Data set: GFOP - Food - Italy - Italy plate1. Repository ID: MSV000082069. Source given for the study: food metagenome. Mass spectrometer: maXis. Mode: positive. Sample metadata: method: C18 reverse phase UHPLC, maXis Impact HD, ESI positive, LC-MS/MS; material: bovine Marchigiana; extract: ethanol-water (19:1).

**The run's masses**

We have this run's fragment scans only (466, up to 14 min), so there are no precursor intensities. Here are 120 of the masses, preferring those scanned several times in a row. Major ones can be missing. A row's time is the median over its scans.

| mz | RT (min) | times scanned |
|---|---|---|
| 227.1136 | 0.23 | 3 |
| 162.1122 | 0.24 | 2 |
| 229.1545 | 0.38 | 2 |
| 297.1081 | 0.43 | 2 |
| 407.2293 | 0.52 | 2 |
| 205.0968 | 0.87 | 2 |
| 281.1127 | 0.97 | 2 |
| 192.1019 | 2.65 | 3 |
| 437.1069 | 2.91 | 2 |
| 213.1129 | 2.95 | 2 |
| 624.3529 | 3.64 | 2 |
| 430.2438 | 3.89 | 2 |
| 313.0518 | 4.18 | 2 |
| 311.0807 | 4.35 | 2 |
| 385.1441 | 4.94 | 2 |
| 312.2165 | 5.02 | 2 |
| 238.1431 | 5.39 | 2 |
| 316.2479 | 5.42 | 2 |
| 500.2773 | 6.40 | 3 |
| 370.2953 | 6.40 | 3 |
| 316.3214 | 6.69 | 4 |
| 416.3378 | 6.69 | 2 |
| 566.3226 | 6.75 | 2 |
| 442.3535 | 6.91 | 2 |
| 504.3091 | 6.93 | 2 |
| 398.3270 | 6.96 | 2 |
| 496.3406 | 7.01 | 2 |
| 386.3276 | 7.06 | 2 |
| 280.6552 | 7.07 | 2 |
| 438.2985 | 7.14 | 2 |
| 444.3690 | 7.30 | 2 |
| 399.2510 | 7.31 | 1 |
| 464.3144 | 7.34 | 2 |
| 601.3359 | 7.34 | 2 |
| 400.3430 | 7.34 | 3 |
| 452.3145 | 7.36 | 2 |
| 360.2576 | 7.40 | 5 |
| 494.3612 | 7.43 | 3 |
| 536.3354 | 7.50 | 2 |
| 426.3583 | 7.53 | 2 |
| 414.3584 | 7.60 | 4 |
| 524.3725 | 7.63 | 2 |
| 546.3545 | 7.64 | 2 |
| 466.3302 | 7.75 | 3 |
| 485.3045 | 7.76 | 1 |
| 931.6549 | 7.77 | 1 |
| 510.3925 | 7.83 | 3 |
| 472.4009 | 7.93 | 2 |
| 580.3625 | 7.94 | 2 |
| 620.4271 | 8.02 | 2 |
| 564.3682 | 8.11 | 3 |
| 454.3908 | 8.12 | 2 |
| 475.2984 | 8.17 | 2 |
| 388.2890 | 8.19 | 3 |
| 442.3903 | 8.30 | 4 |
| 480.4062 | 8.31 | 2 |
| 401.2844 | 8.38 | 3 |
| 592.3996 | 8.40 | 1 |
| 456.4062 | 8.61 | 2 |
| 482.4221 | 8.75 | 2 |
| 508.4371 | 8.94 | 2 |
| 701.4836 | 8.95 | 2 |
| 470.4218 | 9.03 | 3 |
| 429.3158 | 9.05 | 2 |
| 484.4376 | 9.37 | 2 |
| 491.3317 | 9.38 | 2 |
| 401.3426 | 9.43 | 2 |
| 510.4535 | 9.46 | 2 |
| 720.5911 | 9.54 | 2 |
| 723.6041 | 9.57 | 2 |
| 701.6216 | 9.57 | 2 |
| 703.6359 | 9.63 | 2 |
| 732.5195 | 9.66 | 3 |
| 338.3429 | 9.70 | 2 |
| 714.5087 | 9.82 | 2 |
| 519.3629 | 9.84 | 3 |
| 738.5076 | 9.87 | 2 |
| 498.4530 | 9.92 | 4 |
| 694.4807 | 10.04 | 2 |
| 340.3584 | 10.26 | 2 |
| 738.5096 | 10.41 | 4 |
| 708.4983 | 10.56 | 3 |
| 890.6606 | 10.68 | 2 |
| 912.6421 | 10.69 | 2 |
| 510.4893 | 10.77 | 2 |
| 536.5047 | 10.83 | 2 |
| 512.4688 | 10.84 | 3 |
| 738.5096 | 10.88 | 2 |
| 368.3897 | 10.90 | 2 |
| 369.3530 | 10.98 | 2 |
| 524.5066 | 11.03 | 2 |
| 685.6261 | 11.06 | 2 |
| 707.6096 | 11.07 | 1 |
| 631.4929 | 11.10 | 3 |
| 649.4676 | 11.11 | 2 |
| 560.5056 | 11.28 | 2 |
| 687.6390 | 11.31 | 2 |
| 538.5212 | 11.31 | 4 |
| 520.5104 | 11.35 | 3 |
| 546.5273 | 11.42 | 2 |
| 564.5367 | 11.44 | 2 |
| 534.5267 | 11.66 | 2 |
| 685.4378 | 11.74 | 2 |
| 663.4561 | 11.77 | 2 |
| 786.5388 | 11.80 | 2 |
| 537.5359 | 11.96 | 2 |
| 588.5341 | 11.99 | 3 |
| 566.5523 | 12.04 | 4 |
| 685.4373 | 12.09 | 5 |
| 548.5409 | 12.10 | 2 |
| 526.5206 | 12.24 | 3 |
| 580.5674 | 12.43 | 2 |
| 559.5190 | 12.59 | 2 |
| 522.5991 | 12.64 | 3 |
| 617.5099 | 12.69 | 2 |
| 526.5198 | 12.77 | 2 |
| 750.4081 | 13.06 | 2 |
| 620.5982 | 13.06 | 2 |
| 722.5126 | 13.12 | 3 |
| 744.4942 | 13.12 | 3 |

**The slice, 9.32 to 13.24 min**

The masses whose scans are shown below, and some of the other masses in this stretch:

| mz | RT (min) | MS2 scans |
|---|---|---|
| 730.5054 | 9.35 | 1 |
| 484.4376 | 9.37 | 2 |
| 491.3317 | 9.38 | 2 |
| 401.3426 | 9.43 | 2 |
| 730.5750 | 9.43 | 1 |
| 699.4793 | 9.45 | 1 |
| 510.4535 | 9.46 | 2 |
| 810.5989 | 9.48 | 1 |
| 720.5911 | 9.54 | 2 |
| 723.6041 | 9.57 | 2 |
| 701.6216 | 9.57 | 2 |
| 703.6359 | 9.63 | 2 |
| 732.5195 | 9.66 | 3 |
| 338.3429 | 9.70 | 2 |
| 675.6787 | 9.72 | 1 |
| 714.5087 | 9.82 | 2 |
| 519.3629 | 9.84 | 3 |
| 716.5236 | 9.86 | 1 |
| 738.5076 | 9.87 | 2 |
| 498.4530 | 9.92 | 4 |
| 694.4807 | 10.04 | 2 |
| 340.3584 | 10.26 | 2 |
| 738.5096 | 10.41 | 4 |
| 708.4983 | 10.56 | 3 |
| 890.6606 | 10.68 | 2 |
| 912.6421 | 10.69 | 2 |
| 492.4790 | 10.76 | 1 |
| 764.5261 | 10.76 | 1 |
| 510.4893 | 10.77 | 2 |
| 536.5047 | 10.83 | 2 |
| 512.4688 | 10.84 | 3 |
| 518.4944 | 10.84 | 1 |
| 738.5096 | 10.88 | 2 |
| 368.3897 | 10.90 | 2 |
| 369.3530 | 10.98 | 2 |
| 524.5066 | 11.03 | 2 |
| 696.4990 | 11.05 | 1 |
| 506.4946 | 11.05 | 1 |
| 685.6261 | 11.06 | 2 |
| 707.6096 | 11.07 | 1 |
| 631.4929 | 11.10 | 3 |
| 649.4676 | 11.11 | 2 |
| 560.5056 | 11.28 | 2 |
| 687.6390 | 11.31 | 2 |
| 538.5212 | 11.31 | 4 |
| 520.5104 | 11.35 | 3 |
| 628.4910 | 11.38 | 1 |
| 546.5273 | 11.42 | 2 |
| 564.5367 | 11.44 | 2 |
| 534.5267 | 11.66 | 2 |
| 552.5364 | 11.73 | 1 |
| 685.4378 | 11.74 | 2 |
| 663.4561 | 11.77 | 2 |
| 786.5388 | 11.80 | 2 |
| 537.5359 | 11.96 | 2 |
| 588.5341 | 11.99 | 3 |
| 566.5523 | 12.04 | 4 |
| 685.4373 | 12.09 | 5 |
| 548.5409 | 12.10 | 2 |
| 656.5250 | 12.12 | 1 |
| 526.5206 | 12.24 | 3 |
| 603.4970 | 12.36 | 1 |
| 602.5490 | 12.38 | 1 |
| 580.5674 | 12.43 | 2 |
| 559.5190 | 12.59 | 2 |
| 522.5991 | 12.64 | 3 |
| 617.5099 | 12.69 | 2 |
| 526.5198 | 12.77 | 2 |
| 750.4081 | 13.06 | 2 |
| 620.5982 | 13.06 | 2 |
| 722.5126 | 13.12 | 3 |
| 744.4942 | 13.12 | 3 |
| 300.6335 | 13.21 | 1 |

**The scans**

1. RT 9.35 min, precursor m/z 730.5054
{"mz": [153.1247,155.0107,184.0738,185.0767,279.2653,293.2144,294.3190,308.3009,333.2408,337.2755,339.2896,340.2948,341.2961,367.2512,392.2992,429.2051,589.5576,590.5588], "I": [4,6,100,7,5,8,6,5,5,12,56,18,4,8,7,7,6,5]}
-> Tentative composition C39H73NO9P+.
Fragment ions:
- 155.0107 = C3H8O5P+
- 333.2408 = C21H33O3+
- 337.2755 = C21H37O3+
- 339.2896 = C21H39O3+
- 392.2992 = C20H42NO6+
- 429.2051 = C21H34O7P+

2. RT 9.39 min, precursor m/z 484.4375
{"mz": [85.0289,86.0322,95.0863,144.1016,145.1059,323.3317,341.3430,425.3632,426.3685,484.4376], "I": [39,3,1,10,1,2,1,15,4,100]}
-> [M+H]+ of CAR 22:0, C29H57NO4 (rule-based lipid annotation).
Fragment ions:
- 85.0289 = C4H5O2+
- 144.1016 = C7H14NO2+
- 323.3317 = C22H43O+
- 425.3632 = C26H49O4+ (loss of C3H9N)
- 484.4376 = C29H58NO4+ precursor

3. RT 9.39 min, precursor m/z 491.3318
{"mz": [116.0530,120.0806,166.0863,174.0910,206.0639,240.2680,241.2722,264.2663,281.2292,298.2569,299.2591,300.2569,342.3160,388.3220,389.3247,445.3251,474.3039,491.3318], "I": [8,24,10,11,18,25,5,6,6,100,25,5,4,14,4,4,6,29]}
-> Ion C28H47N2O3S+, likely [M+H]+ of C28H46N2O3S; structure open.
Candidates for C28H46N2O3S [M+H]+, with the chance of each:
- CCCCCCCCCCCCCCCC1NC(C(=O)NC(Cc2ccccc2)C(=O)O)CS1 (in silico), p=19%
- other, p=81%
Fragment ions:
- 116.0530 = C5H10NS+
- 120.0806 = C8H10N+
- 166.0863 = C9H12NO2+
- 174.0910 = C11H12NO+
- 206.0639 = C11H12NOS+
- 240.2680 = C16H34N+
- 281.2292 = C18H33S+
- 298.2569 = C18H36NS+
- 445.3251 = C27H45N2OS+ (loss of CH2O2)
- 474.3039 = C28H44NO3S+ (loss of NH3)
- 491.3318 = C28H47N2O3S+ precursor

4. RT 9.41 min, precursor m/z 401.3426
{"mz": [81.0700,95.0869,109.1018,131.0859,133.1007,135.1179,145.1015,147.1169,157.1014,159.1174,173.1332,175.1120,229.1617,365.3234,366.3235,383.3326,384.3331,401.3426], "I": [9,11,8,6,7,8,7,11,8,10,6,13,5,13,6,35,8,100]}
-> Ion C27H45O2+, likely [M+H]+ of C27H44O2; structure open. Class: Steroids and steroid derivatives.
Candidates for C27H44O2 [M+H]+, with the chance of each:
- 7-Oxocholesterol, CC(C)CCCC(C)C1CCC2C3C(=O)C=C4CC(O)CCC4(C)C3CCC12C, p=27%
- alfacalcidol, C=C1C(=CC=C2CCCC3(C)C2CCC3C(C)CCCC(C)C)CC(O)CC1O, p=7%
- CC(C)CCCC(C)C1CCC2C3C(=O)C=C4CCCC(O)C4(C)C3CCC12C, p=7%
- CC(C)CCCC(C)C1CCC2C3CC=C4CC(O)CCC4(C)C3C(=O)CC12C, p=7%
- other, p=52%
Fragment ions:
- 81.0700 = C6H9+
- 109.1018 = C8H13+
- 131.0859 = C10H11+
- 133.1007 = C10H13+
- 135.1179 = C10H15+
- 145.1015 = C11H13+
- 147.1169 = C11H15+
- 157.1014 = C12H13+
- 159.1174 = C12H15+
- 173.1332 = C13H17+
- 175.1120 = C12H15O+
- 383.3326 = C27H43O+ (loss of H2O)
- 401.3426 = C27H45O2+ precursor

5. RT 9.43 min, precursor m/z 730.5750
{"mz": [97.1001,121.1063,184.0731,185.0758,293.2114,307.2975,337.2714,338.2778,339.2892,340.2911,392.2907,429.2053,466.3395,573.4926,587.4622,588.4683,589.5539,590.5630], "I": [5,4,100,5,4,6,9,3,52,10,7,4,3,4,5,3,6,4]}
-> Ion formula C41H81NO7P+; adduct and structure open. Class: Glycerophospholipids.
Fragment ions:
- 97.1001 = C7H13+
- 307.2975 = C21H39O+
- 337.2714 = C21H37O3+
- 339.2892 = C21H39O3+
- 392.2907 = C20H43NO4P+
- 589.5539 = C39H73O3+
- 590.5630 = C35H77NO3P+

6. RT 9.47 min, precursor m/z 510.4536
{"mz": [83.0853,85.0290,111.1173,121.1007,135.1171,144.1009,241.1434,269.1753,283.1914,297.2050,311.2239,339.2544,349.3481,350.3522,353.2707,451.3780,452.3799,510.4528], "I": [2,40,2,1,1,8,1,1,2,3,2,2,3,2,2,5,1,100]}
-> Fragments are those of a acylcarnitine. Mass fits CAR 24:1, C31H59NO4, as [M+H]+. Double-bond position and branching are not determined.
Fragment ions:
- 83.0853 = C6H11+
- 85.0290 = C4H5O2+
- 111.1173 = C8H15+
- 144.1009 = C7H14NO2+
- 283.1914 = C16H27O4+
- 297.2050 = C17H29O4+
- 311.2239 = C18H31O4+
- 339.2544 = C20H35O4+
- 349.3481 = C24H45O+
- 353.2707 = C21H37O4+
- 451.3780 = C28H51O4+ (loss of C3H9N)
- 510.4528 = C31H60NO4+ precursor

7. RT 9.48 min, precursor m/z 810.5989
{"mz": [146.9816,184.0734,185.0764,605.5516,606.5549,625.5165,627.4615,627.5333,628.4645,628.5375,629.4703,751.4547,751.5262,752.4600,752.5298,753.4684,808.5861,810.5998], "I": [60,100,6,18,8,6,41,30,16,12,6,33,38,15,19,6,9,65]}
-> Ion formula C44H86NNaO8P+; adduct and structure open. This scan alone may not settle the call.
Fragment ions:
- 146.9816 = C2H5NaO4P+
- 751.5262 = C41H77NaO8P+ (loss of C3H9N)
- 810.5998 = C44H86NNaO8P+ precursor

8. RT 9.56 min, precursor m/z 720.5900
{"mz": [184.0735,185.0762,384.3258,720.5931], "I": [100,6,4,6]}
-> ether phosphatidylcholine; PC O-32:0; C40H82NO7P; [M+H]+.

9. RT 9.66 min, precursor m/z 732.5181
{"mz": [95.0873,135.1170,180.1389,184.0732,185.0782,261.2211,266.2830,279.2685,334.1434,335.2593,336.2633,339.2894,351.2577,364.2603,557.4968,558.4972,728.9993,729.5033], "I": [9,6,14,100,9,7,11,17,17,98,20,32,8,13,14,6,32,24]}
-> Tentative composition C39H75NO9P+.
Fragment ions:
- 135.1170 = C10H15+
- 180.1389 = C11H18NO+
- 261.2211 = C18H29O+
- 266.2830 = C18H36N+
- 279.2685 = C19H35O+
- 335.2593 = C21H35O3+
- 339.2894 = C21H39O3+
- 364.2603 = C18H39NO4P+
- 557.4968 = C37H65O3+

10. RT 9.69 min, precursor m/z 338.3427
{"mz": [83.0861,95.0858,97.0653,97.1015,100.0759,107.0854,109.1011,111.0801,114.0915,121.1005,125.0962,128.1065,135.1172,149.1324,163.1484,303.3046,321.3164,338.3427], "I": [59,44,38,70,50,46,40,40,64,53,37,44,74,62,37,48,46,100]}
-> Ion formula C22H44NO+; adduct and structure open.
Fragment ions:
- 83.0861 = C6H11+
- 95.0858 = C7H11+
- 97.0653 = C6H9O+
- 97.1015 = C7H13+
- 100.0759 = C5H10NO+
- 107.0854 = C8H11+
- 109.1011 = C8H13+
- 111.0801 = C7H11O+
- 114.0915 = C6H12NO+
- 121.1005 = C9H13+
- 125.0962 = C8H13O+
- 128.1065 = C7H14NO+
- 135.1172 = C10H15+
- 149.1324 = C11H17+
- 163.1484 = C12H19+
- 303.3046 = C22H39+ (loss of H2O + NH3)
- 321.3164 = C22H41O+ (loss of NH3)
- 338.3427 = C22H44NO+ precursor

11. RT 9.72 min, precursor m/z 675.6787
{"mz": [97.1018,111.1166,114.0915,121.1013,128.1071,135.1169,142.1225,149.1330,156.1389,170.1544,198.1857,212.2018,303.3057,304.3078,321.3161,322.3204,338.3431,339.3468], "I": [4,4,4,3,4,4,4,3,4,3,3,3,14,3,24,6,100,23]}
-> Ion formula C44H87N2O2+; adduct and structure open.
Fragment ions:
- 97.1018 = C7H13+
- 111.1166 = C8H15+
- 114.0915 = C6H12NO+
- 135.1169 = C10H15+
- 303.3057 = C22H39+
- 321.3161 = C22H41O+
- 338.3431 = C22H44NO+

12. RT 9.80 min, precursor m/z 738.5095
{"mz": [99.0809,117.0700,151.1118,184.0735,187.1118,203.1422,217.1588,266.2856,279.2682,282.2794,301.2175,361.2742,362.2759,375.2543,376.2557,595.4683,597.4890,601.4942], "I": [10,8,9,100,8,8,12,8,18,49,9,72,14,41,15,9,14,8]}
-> Ion formula C41H73NO8P+; adduct and structure open.
Fragment ions:
- 99.0809 = C6H11O+
- 117.0700 = C9H9+
- 151.1118 = C10H15O+
- 187.1118 = C13H15O+
- 203.1422 = C14H19O+
- 217.1588 = C15H21O+
- 266.2856 = C18H36N+
- 279.2682 = C19H35O+
- 282.2794 = C18H36NO+
- 301.2175 = C20H29O2+
- 361.2742 = C23H37O3+
- 375.2543 = C23H35O4+
- 597.4890 = C39H65O4+
- 601.4942 = C35H70O5P+

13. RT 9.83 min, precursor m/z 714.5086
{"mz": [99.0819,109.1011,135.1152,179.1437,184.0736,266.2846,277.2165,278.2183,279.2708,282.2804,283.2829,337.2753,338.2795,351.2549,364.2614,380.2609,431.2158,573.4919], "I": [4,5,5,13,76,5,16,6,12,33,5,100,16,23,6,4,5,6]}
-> Ion formula C39H73NO8P+; adduct and structure open.
Fragment ions:
- 109.1011 = C8H13+
- 179.1437 = C12H19O+
- 266.2846 = C18H36N+
- 277.2165 = C18H29O2+
- 282.2804 = C18H36NO+
- 337.2753 = C21H37O3+
- 351.2549 = C21H35O4+
- 380.2609 = C25H34NO2+
- 573.4919 = C37H65O4+

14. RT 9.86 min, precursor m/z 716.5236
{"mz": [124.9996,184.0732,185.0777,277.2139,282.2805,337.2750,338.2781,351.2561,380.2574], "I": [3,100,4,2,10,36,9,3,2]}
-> Ion formula C39H75NO8P+; adduct and structure open.
Fragment ions:
- 282.2805 = C18H36NO+
- 337.2750 = C21H37O3+

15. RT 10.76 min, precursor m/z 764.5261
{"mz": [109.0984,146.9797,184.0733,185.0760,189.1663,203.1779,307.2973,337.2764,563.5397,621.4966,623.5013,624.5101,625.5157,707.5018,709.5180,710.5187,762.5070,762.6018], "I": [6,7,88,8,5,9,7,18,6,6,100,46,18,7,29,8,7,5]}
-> Ion formula C43H75NO8P+; adduct and structure open.
Fragment ions:
- 563.5397 = C37H71O3+
- 624.5101 = C37H71NO4P+
- 707.5018 = C41H72O7P+ (loss of C2H3NO)
- 709.5180 = C41H74O7P+ (loss of C2HNO)

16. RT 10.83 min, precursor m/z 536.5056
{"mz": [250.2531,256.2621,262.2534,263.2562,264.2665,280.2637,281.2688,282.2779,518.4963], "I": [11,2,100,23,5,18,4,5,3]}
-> A weak lead: Cer 34:2;O2, C34H65NO3, [M+H]+.
Fragment ions:
- 250.2531 = C17H32N+
- 262.2534 = C18H32N+
- 280.2637 = C18H34NO+
- 282.2779 = C18H36NO+

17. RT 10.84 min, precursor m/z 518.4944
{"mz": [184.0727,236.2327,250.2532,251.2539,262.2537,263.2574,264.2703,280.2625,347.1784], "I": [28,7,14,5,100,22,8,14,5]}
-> Elutes with scan 16, and together they fit one molecule, C34H65NO3, as [M+H]+ there and [M+H-H2O]+ here. The ion is then C34H64NO2+.
Fragment ions:
- 250.2532 = C17H32N+
- 262.2537 = C18H32N+
- 264.2703 = C18H34N+
- 280.2625 = C18H34NO+

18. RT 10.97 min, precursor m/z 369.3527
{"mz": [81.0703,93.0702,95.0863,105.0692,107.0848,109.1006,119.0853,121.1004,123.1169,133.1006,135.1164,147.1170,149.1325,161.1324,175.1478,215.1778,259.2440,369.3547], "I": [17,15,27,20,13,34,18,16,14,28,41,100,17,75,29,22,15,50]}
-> Ion formula C27H45+; adduct and structure open. Class: Steroids and steroid derivatives.
Fragment ions:
- 81.0703 = C6H9+
- 93.0702 = C7H9+
- 95.0863 = C7H11+
- 105.0692 = C8H9+
- 107.0848 = C8H11+
- 109.1006 = C8H13+
- 119.0853 = C9H11+
- 121.1004 = C9H13+
- 123.1169 = C9H15+
- 133.1006 = C10H13+
- 135.1164 = C10H15+
- 147.1170 = C11H15+
- 149.1325 = C11H17+
- 161.1324 = C12H17+
- 175.1478 = C13H19+
- 259.2440 = C19H31+
- 369.3547 = C27H45+ precursor

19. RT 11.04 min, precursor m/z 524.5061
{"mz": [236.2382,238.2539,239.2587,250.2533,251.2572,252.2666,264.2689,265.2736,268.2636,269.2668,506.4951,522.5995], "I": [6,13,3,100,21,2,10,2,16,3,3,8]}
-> Ion C33H66NO3+, likely [M+H]+ of C33H65NO3; structure open.
Fragment ions:
- 236.2382 = C16H30N+
- 238.2539 = C16H32N+
- 250.2533 = C17H32N+
- 264.2689 = C18H34N+
- 268.2636 = C17H34NO+

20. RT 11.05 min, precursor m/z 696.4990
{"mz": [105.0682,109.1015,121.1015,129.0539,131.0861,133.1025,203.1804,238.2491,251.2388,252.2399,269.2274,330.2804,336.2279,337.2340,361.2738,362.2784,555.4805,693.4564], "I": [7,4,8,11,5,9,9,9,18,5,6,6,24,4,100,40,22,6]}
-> [M+H]+ of PE O-34:5, C39H70NO7P.
Fragment ions:
- 109.1015 = C8H13+
- 121.1015 = C9H13+
- 129.0539 = C6H9O3+
- 131.0861 = C10H11+
- 203.1804 = C15H23+
- 251.2388 = C17H31O+
- 269.2274 = C20H29+
- 330.2804 = C22H36NO+
- 336.2279 = C16H35NO4P+
- 361.2738 = C23H37O3+
- 555.4805 = C37H63O3+

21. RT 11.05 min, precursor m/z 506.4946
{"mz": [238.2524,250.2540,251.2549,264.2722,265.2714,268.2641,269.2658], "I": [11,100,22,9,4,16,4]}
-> Appears at about the same time as scan 19, and together they fit one molecule, C33H65NO3, as [M+H]+ there and [M+H-H2O]+ here. So this ion is probably C33H64NO2+.
Fragment ions:
- 238.2524 = C16H32N+
- 250.2540 = C17H32N+
- 268.2641 = C17H34NO+

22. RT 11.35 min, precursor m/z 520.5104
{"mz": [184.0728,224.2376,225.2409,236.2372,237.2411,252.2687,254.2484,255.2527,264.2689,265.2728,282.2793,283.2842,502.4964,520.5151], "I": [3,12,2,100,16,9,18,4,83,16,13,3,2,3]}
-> Cer 34:1;O2, C34H67NO3, [M+H-H2O]+; ceramide by its class-specific fragments.
Fragment ions:
- 224.2376 = C15H30N+
- 236.2372 = C16H30N+
- 252.2687 = C17H34N+
- 254.2484 = C16H32NO+
- 264.2689 = C18H34N+
- 282.2793 = C18H36NO+
- 520.5151 = C34H66NO2+ precursor

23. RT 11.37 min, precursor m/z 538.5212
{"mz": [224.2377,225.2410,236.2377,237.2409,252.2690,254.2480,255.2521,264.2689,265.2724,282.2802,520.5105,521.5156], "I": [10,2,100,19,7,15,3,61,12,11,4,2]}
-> Elutes with scan 22, and together they fit one molecule, C34H67NO3, as [M+H-H2O]+ there and [M+H]+ here. Level 3: Cer 34:1;O2 | C34H67NO3 | [M+H]+.
Fragment ions:
- 224.2377 = C15H30N+
- 236.2377 = C16H30N+
- 252.2690 = C17H34N+
- 254.2480 = C16H32NO+
- 264.2689 = C18H34N+
- 282.2802 = C18H36NO+

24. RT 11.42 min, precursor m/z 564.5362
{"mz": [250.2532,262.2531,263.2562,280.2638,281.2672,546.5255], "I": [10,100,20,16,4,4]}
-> Ion C36H70NO3+, likely [M+H]+ of C36H69NO3; structure open.
Fragment ions:
- 250.2532 = C17H32N+
- 262.2531 = C18H32N+
- 280.2638 = C18H34NO+
- 546.5255 = C36H68NO2+ (loss of H2O)

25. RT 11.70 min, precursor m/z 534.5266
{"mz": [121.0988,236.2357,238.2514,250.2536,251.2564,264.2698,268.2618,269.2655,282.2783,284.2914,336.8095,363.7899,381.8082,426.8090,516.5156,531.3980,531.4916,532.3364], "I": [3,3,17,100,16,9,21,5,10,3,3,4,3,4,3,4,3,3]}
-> Ion formula C35H68NO2+; adduct and structure open.
Fragment ions:
- 238.2514 = C16H32N+
- 250.2536 = C17H32N+
- 264.2698 = C18H34N+
- 268.2618 = C17H34NO+
- 282.2783 = C18H36NO+

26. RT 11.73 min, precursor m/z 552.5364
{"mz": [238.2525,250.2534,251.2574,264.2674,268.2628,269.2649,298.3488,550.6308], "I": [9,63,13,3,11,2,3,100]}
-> Ion formula C35H70NO3+; adduct and structure open. Some main peaks are unassigned, so the spectrum may be mixed.

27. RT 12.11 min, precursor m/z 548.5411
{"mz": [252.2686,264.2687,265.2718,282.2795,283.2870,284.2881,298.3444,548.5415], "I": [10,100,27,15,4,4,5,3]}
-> The fragments point to ceramide: Cer 18:1;O2/18:0, C36H71NO3, [M+H-H2O]+.
Fragment ions:
- 252.2686 = C17H34N+
- 264.2687 = C18H34N+
- 282.2795 = C18H36NO+
- 548.5415 = C36H70NO2+ precursor

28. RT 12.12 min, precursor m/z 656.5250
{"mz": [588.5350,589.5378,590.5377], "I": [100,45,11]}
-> Likely inorganic or metal-containing ion.

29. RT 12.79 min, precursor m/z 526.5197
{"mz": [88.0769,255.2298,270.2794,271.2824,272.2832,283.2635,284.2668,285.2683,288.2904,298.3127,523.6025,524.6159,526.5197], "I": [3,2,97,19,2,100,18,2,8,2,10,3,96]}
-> Tentative composition C33H68NO3+. This spectrum alone may not be enough to confirm it.
Fragment ions:
- 270.2794 = C17H36NO+
- 283.2635 = C18H35O2+
- 288.2904 = C17H38NO2+
- 526.5197 = C33H68NO3+ precursor

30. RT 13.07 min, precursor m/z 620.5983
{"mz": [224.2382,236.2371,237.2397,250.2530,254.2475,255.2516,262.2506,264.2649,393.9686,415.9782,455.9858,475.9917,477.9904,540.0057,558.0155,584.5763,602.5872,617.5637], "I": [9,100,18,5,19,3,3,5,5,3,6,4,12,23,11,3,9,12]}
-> A weak lead: Cer 40:2;O2, C40H77NO3, [M+H]+.
Fragment ions:
- 224.2382 = C15H30N+
- 236.2371 = C16H30N+
- 250.2530 = C17H32N+
- 254.2475 = C16H32NO+
- 602.5872 = C40H76NO2+ (loss of H2O)

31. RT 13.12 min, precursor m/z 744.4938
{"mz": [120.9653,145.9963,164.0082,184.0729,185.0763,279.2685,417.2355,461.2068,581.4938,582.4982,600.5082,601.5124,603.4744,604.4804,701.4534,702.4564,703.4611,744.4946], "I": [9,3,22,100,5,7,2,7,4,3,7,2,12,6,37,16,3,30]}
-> Ion formula C41H72NNaO7P+; adduct and structure open.
Fragment ions:
- 164.0082 = C2H8NNaO4P+
- 279.2685 = C19H35O+
- 461.2068 = C23H35NaO6P+
- 603.4744 = C39H64NaO3+
- 604.4804 = C35H68NNaO3P+
- 701.4534 = C39H67NaO7P+ (loss of C2H5N)
- 744.4946 = C41H72NNaO7P+ precursor

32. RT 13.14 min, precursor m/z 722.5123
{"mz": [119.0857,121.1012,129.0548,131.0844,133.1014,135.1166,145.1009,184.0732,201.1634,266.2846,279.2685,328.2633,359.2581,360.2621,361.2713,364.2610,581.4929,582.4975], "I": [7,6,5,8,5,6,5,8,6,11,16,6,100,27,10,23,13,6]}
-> Ion formula C41H73NO7P+; adduct and structure open.
Fragment ions:
- 119.0857 = C9H11+
- 121.1012 = C9H13+
- 129.0548 = C6H9O3+
- 133.1014 = C10H13+
- 135.1166 = C10H15+
- 145.1009 = C11H13+
- 201.1634 = C15H21+
- 266.2846 = C18H36N+
- 279.2685 = C19H35O+
- 328.2633 = C22H34NO+
- 359.2581 = C23H35O3+
- 361.2713 = C23H37O3+
- 581.4929 = C39H65O3+

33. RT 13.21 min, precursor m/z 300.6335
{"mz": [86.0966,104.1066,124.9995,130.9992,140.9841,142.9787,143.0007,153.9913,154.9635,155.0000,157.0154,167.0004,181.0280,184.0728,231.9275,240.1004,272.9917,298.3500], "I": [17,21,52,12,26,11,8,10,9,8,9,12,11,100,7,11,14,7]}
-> Fragments with one fitting formula: 86.0966 C5H12N+.

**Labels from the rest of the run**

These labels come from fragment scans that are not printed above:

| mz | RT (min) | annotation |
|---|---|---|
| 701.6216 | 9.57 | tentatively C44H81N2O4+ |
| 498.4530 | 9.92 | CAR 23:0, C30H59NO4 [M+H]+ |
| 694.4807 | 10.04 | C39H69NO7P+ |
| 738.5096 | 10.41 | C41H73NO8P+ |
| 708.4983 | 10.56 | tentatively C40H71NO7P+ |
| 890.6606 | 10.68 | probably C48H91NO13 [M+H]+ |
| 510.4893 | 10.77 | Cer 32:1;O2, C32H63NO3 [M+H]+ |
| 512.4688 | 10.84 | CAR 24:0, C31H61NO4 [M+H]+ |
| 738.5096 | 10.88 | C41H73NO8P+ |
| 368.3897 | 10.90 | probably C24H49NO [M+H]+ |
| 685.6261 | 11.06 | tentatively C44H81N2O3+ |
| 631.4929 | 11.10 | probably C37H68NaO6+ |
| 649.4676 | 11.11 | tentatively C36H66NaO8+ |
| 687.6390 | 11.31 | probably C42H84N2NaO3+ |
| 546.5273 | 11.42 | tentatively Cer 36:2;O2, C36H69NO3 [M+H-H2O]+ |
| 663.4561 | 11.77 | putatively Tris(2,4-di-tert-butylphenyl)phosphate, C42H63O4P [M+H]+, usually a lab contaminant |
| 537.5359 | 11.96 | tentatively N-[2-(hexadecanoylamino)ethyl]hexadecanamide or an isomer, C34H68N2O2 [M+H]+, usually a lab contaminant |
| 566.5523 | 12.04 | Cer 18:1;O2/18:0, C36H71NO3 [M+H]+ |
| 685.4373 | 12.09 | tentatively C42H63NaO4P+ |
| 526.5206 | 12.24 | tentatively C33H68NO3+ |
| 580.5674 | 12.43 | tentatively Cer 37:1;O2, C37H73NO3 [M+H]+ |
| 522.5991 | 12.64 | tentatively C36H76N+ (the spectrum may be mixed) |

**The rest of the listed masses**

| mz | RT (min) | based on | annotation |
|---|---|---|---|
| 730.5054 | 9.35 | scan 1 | tentatively C39H73NO9P+ |
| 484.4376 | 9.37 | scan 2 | CAR 22:0, C29H57NO4 [M+H]+ |
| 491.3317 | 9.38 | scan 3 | probably C28H46N2O3S [M+H]+ |
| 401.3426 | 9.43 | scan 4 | probably C27H44O2 [M+H]+ |
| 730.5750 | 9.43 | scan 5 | C41H81NO7P+ |
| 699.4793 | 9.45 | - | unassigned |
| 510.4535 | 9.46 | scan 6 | CAR 24:1, C31H59NO4 [M+H]+ |
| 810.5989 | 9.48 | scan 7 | probably C44H86NNaO8P+ |
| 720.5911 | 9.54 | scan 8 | PC O-32:0, C40H82NO7P [M+H]+ |
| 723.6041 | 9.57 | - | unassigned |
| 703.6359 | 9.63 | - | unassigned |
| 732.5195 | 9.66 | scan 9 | tentatively C39H75NO9P+ |
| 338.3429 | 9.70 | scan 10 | C22H44NO+ |
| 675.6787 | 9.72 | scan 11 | C44H87N2O2+ |
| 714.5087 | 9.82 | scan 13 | C39H73NO8P+ |
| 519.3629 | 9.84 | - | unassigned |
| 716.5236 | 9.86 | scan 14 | C39H75NO8P+ |
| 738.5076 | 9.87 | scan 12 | C41H73NO8P+ |
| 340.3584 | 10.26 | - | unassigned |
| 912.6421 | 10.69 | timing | probably [M+Na]+ of the molecule that gives 890.6606 (C48H91NO13) |
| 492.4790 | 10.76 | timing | probably [M+H-H2O]+ of the molecule that gives 510.4893 (Cer 32:1;O2) |
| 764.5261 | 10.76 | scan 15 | C43H75NO8P+ |
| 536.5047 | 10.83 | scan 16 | tentatively Cer 34:2;O2, C34H65NO3 [M+H]+ |
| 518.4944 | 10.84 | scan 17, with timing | probably [M+H-H2O]+ of the molecule that gives 536.5047 (tentatively Cer 34:2;O2) |
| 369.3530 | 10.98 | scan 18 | C27H45+ |
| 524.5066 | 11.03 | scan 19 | probably C33H65NO3 [M+H]+ |
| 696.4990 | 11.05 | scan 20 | PE O-34:5, C39H70NO7P [M+H]+ |
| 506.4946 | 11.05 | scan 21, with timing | probably [M+H-H2O]+ of the molecule that gives 524.5066 (C33H65NO3) |
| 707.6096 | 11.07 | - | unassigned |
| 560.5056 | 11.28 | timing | probably [M+Na]+ of the molecule that gives 538.5212 (Cer 34:1;O2) |
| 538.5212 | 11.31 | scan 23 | Cer 34:1;O2, C34H67NO3 [M+H]+ |
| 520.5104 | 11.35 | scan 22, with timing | probably [M+H-H2O]+ of the molecule that gives 538.5212 (Cer 34:1;O2) |
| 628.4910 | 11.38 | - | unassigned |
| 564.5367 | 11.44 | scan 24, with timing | probably [M+H]+ of the molecule that gives 546.5273 (tentatively Cer 36:2;O2) |
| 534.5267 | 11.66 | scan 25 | C35H68NO2+ |
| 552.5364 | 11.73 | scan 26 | probably C35H70NO3+ (the spectrum may be mixed) |
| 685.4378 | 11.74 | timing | probably [M+Na]+ of the molecule that gives 663.4561 (putatively Tris(2,4-di-tert-butylphenyl)phosphate), usually a lab contaminant |
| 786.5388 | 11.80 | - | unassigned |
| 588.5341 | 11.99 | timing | probably [M+Na]+ of the molecule that gives 566.5523 (Cer 18:1;O2/18:0) |
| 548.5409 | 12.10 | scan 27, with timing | probably [M+H-H2O]+ of the molecule that gives 566.5523 (Cer 18:1;O2/18:0) |
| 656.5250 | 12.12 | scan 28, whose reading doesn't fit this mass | unassigned |
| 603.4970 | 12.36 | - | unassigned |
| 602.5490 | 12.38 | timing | probably [M+Na]+ of the molecule that gives 580.5674 (tentatively Cer 37:1;O2) |
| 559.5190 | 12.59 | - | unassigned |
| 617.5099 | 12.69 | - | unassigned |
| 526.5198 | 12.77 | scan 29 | tentatively C33H68NO3+ |
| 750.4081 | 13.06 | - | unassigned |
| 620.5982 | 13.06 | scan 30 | tentatively Cer 40:2;O2, C40H77NO3 [M+H]+ |
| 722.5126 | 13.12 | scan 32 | C41H73NO7P+ |
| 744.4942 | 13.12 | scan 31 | C41H72NNaO7P+ |
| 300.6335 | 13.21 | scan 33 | unassigned |

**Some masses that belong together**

- At 10.68 min, 2 masses probably come from one molecule, C48H91NO13: 890.6606 [M+H]+ and 912.6421 [M+Na]+.
- At 10.77 min, 2 masses probably come from one molecule, Cer 32:1;O2 (C32H63NO3): 510.4893 [M+H]+ and 492.4790 [M+H-H2O]+.
- At 10.83 min, 2 masses probably come from one molecule, tentatively Cer 34:2;O2 (C34H65NO3): 536.5047 [M+H]+ and 518.4944 [M+H-H2O]+.
- At 11.03 min, 2 masses probably come from one molecule, C33H65NO3: 524.5066 [M+H]+ and 506.4946 [M+H-H2O]+.
- At 11.31 min, 3 masses probably come from one molecule, Cer 34:1;O2 (C34H67NO3): 538.5212 [M+H]+, 560.5056 [M+Na]+ and 520.5104 [M+H-H2O]+.
- At 11.42 min, 2 masses probably come from one molecule, tentatively Cer 36:2;O2 (C36H69NO3): 546.5273 [M+H-H2O]+ and 564.5367 [M+H]+.
- At 11.77 min, 2 masses probably come from one molecule, putatively Tris(2,4-di-tert-butylphenyl)phosphate (C42H63O4P), usually a lab contaminant: 663.4561 [M+H]+ and 685.4378 [M+Na]+.
- At 12.04 min, 3 masses probably come from one molecule, Cer 18:1;O2/18:0 (C36H71NO3): 566.5523 [M+H]+, 588.5341 [M+Na]+ and 548.5409 [M+H-H2O]+.
- At 12.43 min, 2 masses probably come from one molecule, tentatively Cer 37:1;O2 (C37H73NO3): 580.5674 [M+H]+ and 602.5490 [M+Na]+.